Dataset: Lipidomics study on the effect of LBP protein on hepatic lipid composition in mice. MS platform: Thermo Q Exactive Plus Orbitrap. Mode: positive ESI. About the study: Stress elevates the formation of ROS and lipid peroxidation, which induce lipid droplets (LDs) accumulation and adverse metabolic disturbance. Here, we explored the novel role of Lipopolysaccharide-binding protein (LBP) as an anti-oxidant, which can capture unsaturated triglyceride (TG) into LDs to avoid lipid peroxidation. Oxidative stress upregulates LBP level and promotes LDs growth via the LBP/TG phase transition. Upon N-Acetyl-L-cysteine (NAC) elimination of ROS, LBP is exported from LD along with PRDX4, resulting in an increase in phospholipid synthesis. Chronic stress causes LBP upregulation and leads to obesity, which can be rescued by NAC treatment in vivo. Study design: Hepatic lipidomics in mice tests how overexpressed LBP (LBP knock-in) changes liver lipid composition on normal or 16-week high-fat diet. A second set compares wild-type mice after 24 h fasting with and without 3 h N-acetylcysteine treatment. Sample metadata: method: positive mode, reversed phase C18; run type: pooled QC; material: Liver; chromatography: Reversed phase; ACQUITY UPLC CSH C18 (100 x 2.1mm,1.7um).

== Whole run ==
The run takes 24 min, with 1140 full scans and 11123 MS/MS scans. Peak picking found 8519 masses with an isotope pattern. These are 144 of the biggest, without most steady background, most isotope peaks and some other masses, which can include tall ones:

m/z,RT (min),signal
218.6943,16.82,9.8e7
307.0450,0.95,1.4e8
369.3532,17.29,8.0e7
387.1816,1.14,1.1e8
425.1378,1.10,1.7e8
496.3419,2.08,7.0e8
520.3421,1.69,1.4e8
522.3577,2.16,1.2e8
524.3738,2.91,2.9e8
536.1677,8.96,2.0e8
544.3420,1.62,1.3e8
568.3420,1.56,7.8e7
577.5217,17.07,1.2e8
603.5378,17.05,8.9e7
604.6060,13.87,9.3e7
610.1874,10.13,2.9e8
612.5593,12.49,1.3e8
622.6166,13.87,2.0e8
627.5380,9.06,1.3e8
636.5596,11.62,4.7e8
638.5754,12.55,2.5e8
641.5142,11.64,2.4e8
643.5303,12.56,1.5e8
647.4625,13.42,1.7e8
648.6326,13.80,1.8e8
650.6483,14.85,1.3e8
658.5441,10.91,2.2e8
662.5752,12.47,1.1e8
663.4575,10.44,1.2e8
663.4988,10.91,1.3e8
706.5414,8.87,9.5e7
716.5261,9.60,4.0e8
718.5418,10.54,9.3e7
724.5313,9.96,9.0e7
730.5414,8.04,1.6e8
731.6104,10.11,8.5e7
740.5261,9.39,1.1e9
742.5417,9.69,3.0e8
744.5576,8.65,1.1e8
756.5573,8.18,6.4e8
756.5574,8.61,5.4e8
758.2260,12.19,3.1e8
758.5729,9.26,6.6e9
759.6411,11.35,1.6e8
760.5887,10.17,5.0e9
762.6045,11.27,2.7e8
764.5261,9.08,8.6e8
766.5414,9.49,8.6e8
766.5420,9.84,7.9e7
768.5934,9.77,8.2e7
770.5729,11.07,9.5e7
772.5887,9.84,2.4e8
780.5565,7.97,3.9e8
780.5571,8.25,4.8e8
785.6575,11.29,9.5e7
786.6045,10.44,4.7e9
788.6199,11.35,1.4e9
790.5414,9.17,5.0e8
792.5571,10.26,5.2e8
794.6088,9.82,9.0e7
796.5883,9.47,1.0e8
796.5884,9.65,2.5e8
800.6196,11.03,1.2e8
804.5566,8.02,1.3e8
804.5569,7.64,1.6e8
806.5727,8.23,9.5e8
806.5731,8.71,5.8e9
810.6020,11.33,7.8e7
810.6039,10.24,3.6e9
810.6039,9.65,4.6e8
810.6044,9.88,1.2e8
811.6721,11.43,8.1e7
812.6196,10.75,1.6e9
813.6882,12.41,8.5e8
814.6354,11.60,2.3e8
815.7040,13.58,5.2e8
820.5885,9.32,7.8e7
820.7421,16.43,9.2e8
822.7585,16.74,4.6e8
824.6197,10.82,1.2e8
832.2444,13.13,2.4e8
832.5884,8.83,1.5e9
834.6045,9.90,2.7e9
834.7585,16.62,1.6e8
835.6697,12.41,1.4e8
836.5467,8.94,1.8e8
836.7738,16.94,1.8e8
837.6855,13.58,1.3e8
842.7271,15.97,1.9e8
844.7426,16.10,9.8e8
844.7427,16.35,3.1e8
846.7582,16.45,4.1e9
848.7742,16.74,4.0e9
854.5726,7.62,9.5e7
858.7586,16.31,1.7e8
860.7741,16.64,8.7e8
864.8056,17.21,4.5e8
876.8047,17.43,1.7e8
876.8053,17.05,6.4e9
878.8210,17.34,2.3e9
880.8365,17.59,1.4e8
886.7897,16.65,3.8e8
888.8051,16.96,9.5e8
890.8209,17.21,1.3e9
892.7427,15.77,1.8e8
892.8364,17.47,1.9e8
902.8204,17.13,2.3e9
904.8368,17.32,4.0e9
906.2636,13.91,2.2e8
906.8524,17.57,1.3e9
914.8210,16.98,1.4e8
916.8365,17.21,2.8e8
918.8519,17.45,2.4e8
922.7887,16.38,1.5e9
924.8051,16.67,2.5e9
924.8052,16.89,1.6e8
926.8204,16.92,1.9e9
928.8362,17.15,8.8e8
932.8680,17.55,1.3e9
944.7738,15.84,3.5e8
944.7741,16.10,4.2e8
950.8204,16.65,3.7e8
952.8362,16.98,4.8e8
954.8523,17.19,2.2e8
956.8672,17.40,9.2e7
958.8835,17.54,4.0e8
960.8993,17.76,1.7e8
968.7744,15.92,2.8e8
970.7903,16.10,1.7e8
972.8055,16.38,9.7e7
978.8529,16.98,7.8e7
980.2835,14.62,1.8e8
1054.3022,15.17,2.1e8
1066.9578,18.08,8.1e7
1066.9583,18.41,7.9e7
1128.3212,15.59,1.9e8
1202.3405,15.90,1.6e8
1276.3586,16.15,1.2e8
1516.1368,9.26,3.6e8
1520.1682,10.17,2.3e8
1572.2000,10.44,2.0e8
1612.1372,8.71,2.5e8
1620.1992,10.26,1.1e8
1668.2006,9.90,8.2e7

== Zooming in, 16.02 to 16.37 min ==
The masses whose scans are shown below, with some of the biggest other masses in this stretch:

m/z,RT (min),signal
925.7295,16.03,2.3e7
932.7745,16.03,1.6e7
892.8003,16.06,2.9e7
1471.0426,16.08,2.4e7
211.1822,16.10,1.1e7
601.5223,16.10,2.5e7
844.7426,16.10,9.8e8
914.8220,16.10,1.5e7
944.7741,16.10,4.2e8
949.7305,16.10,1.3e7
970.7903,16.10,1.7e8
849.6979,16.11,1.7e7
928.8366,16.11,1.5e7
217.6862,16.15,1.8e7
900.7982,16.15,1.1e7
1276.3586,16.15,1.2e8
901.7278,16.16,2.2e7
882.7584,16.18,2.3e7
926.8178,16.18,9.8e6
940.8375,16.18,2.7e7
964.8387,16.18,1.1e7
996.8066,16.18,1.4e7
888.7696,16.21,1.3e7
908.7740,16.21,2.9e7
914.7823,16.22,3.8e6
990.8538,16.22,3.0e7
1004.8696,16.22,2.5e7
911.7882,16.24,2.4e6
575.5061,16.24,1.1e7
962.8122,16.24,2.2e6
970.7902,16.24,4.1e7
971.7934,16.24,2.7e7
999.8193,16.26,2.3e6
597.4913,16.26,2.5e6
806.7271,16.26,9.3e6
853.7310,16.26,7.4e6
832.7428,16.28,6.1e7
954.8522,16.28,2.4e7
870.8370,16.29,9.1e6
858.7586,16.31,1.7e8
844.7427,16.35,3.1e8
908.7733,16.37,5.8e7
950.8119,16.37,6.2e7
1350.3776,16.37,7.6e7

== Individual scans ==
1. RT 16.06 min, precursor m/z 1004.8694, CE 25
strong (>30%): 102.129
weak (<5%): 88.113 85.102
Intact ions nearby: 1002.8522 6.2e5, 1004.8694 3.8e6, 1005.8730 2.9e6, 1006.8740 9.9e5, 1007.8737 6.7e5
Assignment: Tentative composition C65H114NO6+. Confidence 0.80. Likely class: Glycerolipids.

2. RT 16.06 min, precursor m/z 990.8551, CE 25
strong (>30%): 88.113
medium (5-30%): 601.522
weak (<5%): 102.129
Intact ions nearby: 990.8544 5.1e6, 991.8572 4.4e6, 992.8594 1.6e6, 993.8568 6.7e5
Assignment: Tentative composition C64H112NO6+. Confidence 0.82. Likely class: Glycerolipids. A better scan would help confirm this.
Peak formulas, by exact mass: 601.522 C39H69O4+

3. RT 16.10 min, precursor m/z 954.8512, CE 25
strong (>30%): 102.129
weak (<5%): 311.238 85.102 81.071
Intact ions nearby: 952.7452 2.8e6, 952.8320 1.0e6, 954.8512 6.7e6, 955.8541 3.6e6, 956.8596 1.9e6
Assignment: Ion formula C61H112NO6+; adduct and structure open. Confidence 0.96. Likely class: Glycerolipids.

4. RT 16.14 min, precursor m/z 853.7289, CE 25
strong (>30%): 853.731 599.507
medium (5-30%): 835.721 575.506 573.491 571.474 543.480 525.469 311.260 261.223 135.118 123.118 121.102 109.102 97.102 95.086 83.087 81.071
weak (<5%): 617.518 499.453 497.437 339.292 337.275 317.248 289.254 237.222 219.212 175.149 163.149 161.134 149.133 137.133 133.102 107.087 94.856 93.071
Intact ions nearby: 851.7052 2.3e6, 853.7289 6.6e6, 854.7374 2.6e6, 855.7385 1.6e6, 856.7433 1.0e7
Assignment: Likely formula C55H96O6 ([M+H]+, ion C55H97O6+). Confidence 0.85.
Peak formulas, by exact mass: 853.731 C55H97O6+ precursor; 617.518 C39H69O5+; 599.507 C39H67O4+; 575.506 C37H67O4+; 573.491 C37H65O4+; 543.480 C36H63O3+; 525.469 C36H61O2+; 339.292 C21H39O3+; 337.275 C21H37O3+; 311.260 C19H35O3+; 289.254 C20H33O+; 261.223 C18H29O+; 175.149 C13H19+; 163.149 C12H19+; 161.134 C12H17+; 149.133 C11H17+; 137.133 C10H17+; 135.118 C10H15+; 133.102 C10H13+; 123.118 C9H15+; 121.102 C9H13+; 109.102 C8H13+; 107.087 C8H11+; 97.102 C7H13+; 95.086 C7H11+; 93.071 C7H9+; 83.087 C6H11+; 81.071 C6H9+

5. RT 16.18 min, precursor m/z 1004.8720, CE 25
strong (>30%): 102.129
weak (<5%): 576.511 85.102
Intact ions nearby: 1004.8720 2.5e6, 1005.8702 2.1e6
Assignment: Tentative composition C65H114NO6+. Confidence 0.80. Likely class: Glycerolipids.

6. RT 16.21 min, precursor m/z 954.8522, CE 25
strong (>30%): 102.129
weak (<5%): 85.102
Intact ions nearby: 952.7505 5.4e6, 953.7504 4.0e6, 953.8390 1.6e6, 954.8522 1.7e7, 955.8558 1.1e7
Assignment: Tentative composition C61H112NO6+. Confidence 0.77.

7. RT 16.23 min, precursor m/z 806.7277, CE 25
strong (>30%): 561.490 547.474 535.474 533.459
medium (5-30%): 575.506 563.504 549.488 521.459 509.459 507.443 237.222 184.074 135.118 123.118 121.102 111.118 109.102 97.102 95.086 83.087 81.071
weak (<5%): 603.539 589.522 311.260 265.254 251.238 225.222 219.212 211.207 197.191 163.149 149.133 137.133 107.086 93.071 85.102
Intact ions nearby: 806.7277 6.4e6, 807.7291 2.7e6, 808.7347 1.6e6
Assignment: triacylglycerol; TG 47:2; C50H92O6; [M+NH4]+.
Peak formulas, by exact mass: 589.522 C38H69O4+; 561.490 C36H65O4+; 533.459 C34H61O4+; 509.459 C32H61O4+; 507.443 C32H59O4+; 237.222 C16H29O+; 149.133 C11H17+; 137.133 C10H17+; 135.118 C10H15+; 123.118 C9H15+; 121.102 C9H13+; 111.118 C8H15+; 109.102 C8H13+; 97.102 C7H13+; 95.086 C7H11+; 85.102 C6H13+; 83.087 C6H11+; 81.071 C6H9+

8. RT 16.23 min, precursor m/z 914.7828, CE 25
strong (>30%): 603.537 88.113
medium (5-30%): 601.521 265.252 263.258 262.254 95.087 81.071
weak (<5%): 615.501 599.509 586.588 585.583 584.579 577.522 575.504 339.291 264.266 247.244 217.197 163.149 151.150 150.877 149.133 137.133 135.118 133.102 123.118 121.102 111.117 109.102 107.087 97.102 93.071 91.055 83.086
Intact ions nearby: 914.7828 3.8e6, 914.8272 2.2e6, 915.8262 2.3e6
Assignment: Ion formula C57H104NO7+; adduct and structure open. Confidence 0.97. Likely class: Glycerolipids.
Peak formulas, by exact mass: 603.537 C39H71O4+; 262.254 C18H32N+; 121.102 C9H13+; 95.087 C7H11+; 81.071 C6H9+

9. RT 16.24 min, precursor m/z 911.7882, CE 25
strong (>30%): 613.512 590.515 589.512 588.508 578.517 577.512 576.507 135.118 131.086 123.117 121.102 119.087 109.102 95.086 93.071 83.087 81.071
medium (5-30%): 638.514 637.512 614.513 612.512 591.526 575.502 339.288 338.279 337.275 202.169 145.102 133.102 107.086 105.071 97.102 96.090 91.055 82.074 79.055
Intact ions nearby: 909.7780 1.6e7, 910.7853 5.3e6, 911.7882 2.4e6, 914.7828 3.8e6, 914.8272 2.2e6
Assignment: Ion formula C57H103N2O6+; adduct and structure open. Another ion of the same compound would help confirm this. Confidence 0.93.
Peak formulas, by exact mass: 637.512 C41H67NO4+•; 613.512 C39H67NO4+•; 591.526 C37H69NO4+•; 589.512 C37H67NO4+•; 578.517 C36H68NO4+; 576.507 C39H64N2O+•; 575.502 C32H67N2O6+; 145.102 C11H13+; 135.118 C10H15+; 133.102 C10H13+; 131.086 C10H11+; 123.117 C9H15+; 121.102 C9H13+; 119.087 C9H11+; 109.102 C8H13+; 107.086 C8H11+; 105.071 C8H9+; 97.102 C7H13+; 95.086 C7H11+; 93.071 C7H9+; 91.055 C7H7+; 83.087 C6H11+; 81.071 C6H9+; 79.055 C6H7+

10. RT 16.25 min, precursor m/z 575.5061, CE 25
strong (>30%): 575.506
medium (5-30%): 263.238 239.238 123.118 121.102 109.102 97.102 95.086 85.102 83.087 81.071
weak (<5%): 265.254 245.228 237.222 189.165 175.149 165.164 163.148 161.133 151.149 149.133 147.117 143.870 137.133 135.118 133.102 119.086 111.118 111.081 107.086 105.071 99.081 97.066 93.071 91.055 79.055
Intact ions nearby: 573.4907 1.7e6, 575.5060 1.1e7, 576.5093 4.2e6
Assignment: Ion formula C37H67O4+; adduct and structure open. Confidence 1.00. Likely class: Glycerolipids.
Peak formulas, by exact mass: 575.506 C37H67O4+ precursor; 265.254 C18H33O+; 263.238 C18H31O+; 245.228 C18H29+; 237.222 C16H29O+; 189.165 C14H21+; 175.149 C13H19+; 165.164 C12H21+; 151.149 C11H19+; 149.133 C11H17+; 147.117 C11H15+; 137.133 C10H17+; 135.118 C10H15+; 133.102 C10H13+; 123.118 C9H15+; 121.102 C9H13+; 119.086 C9H11+; 111.118 C8H15+; 111.081 C7H11O+; 109.102 C8H13+; 107.086 C8H11+; 105.071 C8H9+; 99.081 C6H11O+; 97.102 C7H13+; 97.066 C6H9O+; 95.086 C7H11+; 93.071 C7H9+; 91.055 C7H7+; 85.102 C6H13+; 83.087 C6H11+; 81.071 C6H9+; 79.055 C6H7+

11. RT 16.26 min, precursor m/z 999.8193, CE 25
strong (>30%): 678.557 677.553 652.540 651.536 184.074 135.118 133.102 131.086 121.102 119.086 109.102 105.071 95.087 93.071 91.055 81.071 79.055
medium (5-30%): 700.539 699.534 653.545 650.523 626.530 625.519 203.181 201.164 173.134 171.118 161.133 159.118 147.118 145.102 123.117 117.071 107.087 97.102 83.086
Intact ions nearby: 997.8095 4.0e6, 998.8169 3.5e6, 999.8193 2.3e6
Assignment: Small ions: 173.134 C13H17+, 171.118 C13H15+, 161.133 C12H17+, 159.118 C12H15+, 147.118 C11H15+, 145.102 C11H13+, 135.118 C10H15+, 133.102 C10H13+, 131.086 C10H11+, 123.117 C9H15+, 121.102 C9H13+, 119.086 C9H11+, 117.071 C9H9+, 109.102 C8H13+, 107.087 C8H11+, 105.071 C8H9+, 97.102 C7H13+, 95.087 C7H11+, 93.071 C7H9+, 91.055 C7H7+, 83.086 C6H11+, 81.071 C6H9+, 79.055 C6H7+. Formula: undetermined. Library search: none.

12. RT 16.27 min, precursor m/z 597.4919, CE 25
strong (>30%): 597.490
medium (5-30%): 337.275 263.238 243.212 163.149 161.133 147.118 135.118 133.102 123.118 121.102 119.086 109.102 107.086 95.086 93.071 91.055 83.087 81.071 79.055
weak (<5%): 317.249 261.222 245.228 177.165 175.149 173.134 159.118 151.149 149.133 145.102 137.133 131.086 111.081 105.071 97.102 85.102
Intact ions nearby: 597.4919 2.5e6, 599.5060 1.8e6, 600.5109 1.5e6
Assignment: Tentative composition C39H65O4+.
Peak formulas, by exact mass: 597.490 C39H65O4+ precursor; 245.228 C18H29+; 177.165 C13H21+; 175.149 C13H19+; 173.134 C13H17+; 163.149 C12H19+; 161.133 C12H17+; 159.118 C12H15+; 151.149 C11H19+; 149.133 C11H17+; 147.118 C11H15+; 145.102 C11H13+; 137.133 C10H17+; 135.118 C10H15+; 133.102 C10H13+; 131.086 C10H11+; 123.118 C9H15+; 121.102 C9H13+; 119.086 C9H11+; 111.081 C7H11O+; 109.102 C8H13+; 107.086 C8H11+; 105.071 C8H9+; 97.102 C7H13+; 95.086 C7H11+; 93.071 C7H9+; 91.055 C7H7+; 85.102 C6H13+; 83.087 C6H11+; 81.071 C6H9+; 79.055 C6H7+

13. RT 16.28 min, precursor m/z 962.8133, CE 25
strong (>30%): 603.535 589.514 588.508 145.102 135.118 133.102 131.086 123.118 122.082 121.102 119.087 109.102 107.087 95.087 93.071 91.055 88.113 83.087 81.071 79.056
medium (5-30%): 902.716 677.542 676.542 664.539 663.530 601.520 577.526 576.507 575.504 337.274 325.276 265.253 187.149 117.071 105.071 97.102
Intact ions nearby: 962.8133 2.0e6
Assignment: Tentative composition C62H106NO6+. The selected precursor is its M+2 isotope peak. Confidence 0.68.

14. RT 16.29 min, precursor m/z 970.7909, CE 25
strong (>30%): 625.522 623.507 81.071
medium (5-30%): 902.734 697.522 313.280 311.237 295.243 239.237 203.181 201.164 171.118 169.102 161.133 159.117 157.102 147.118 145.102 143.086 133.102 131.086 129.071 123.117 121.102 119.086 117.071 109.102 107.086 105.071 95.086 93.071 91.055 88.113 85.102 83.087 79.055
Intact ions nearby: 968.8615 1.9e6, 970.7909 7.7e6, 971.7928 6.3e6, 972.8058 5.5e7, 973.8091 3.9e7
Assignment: Ion formula C63H104NO6+; adduct and structure open. Confidence 0.99. Likely class: Glycerolipids.
Peak formulas, by exact mass: 902.734 C58H96NO6+ (loss of C5H8); 697.522 C47H69O4+; 625.522 C41H69O4+; 623.507 C41H67O4+; 313.280 C22H35N+•; 203.181 C15H23+; 171.118 C13H15+; 169.102 C13H13+; 161.133 C12H17+; 159.117 C12H15+; 157.102 C12H13+; 147.118 C11H15+; 145.102 C11H13+; 143.086 C11H11+; 133.102 C10H13+; 131.086 C10H11+; 129.071 C10H9+; 123.117 C9H15+; 121.102 C9H13+; 119.086 C9H11+; 117.071 C9H9+; 109.102 C8H13+; 107.086 C8H11+; 105.071 C8H9+; 95.086 C7H11+; 93.071 C7H9+; 91.055 C7H7+; 85.102 C6H13+; 83.087 C6H11+; 81.071 C6H9+; 79.055 C6H7+

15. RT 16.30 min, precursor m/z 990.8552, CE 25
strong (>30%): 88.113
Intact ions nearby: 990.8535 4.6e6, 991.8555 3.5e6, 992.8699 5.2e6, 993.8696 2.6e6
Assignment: Tentative composition C64H112NO6+. Confidence 0.82. Likely class: Glycerolipids. A better scan would help confirm this.

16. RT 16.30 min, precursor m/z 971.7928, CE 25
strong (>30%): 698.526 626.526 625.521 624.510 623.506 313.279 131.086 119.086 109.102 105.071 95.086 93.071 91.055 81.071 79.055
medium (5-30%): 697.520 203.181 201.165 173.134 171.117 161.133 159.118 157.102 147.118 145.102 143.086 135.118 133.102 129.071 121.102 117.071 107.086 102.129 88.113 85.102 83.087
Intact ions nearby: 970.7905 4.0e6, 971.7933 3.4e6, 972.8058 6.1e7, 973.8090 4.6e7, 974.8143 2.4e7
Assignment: Ion formula C63H104NO6+; adduct and structure open. Confidence 0.97. Likely class: Glycerolipids. The selected precursor is its M+1 isotope peak.

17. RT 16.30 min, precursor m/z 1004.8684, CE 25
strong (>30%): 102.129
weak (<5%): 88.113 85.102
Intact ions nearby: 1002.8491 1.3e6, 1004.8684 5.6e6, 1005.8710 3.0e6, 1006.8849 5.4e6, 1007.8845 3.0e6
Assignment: Tentative composition C65H114NO6+. Confidence 0.80. Likely class: Glycerolipids.

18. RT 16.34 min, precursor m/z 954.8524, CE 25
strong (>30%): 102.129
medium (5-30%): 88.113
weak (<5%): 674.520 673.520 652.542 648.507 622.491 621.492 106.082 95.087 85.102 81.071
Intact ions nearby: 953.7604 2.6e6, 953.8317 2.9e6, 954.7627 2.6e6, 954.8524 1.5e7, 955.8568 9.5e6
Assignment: Tentative composition C61H112NO6+. Confidence 0.77.

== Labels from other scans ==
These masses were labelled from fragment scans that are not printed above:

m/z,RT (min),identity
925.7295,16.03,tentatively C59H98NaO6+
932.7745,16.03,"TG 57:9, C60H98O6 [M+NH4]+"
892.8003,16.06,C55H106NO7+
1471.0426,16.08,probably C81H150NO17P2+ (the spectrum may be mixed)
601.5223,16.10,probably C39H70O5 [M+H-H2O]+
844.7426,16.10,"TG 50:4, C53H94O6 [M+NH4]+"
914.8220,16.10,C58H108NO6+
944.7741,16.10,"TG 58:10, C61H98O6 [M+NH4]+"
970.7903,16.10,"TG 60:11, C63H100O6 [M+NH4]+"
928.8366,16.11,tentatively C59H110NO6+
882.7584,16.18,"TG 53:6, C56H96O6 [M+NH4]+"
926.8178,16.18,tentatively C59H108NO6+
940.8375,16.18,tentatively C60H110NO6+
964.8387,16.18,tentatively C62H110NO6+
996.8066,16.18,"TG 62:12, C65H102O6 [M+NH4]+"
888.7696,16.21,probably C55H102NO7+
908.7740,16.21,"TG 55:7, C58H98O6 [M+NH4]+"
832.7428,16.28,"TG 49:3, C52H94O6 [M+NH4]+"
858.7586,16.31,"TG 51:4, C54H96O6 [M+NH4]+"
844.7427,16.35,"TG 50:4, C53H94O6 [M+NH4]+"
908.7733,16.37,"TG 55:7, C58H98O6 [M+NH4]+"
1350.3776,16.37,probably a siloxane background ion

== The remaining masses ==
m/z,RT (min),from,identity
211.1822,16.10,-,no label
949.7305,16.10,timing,probably [M+Na]+ of the molecule that gives 944.7741 (TG 58:10)
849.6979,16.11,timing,probably [M+Na]+ of the molecule that gives 844.7426 (TG 50:4)
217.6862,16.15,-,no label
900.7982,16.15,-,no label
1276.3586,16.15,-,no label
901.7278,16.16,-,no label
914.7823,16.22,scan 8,C57H104NO7+
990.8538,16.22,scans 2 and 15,tentatively C64H112NO6+
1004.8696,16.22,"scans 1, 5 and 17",tentatively C65H114NO6+
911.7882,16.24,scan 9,probably C57H103N2O6+
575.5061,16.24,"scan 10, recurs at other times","C37H67O4+ (perhaps background, or a peak's tail)"
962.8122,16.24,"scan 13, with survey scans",probably an isotope peak of 961.8069
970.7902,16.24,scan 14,C63H104NO6+
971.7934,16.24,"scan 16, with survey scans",probably an isotope peak of 970.7902
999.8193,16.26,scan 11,no label
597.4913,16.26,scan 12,tentatively C39H65O4+
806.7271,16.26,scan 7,"TG 47:2, C50H92O6 [M+NH4]+"
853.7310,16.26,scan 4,probably C55H96O6 [M+H]+
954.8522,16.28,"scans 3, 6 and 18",C61H112NO6+
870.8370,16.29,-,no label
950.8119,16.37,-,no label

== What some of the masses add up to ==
- At 16.10 min, 2 masses probably come from one molecule, TG 50:4 (C53H94O6): 844.7426 [M+NH4]+ and 849.6979 [M+Na]+.
- At 16.10 min, 2 masses probably come from one molecule, TG 58:10 (C61H98O6): 944.7741 [M+NH4]+ and 949.7305 [M+Na]+.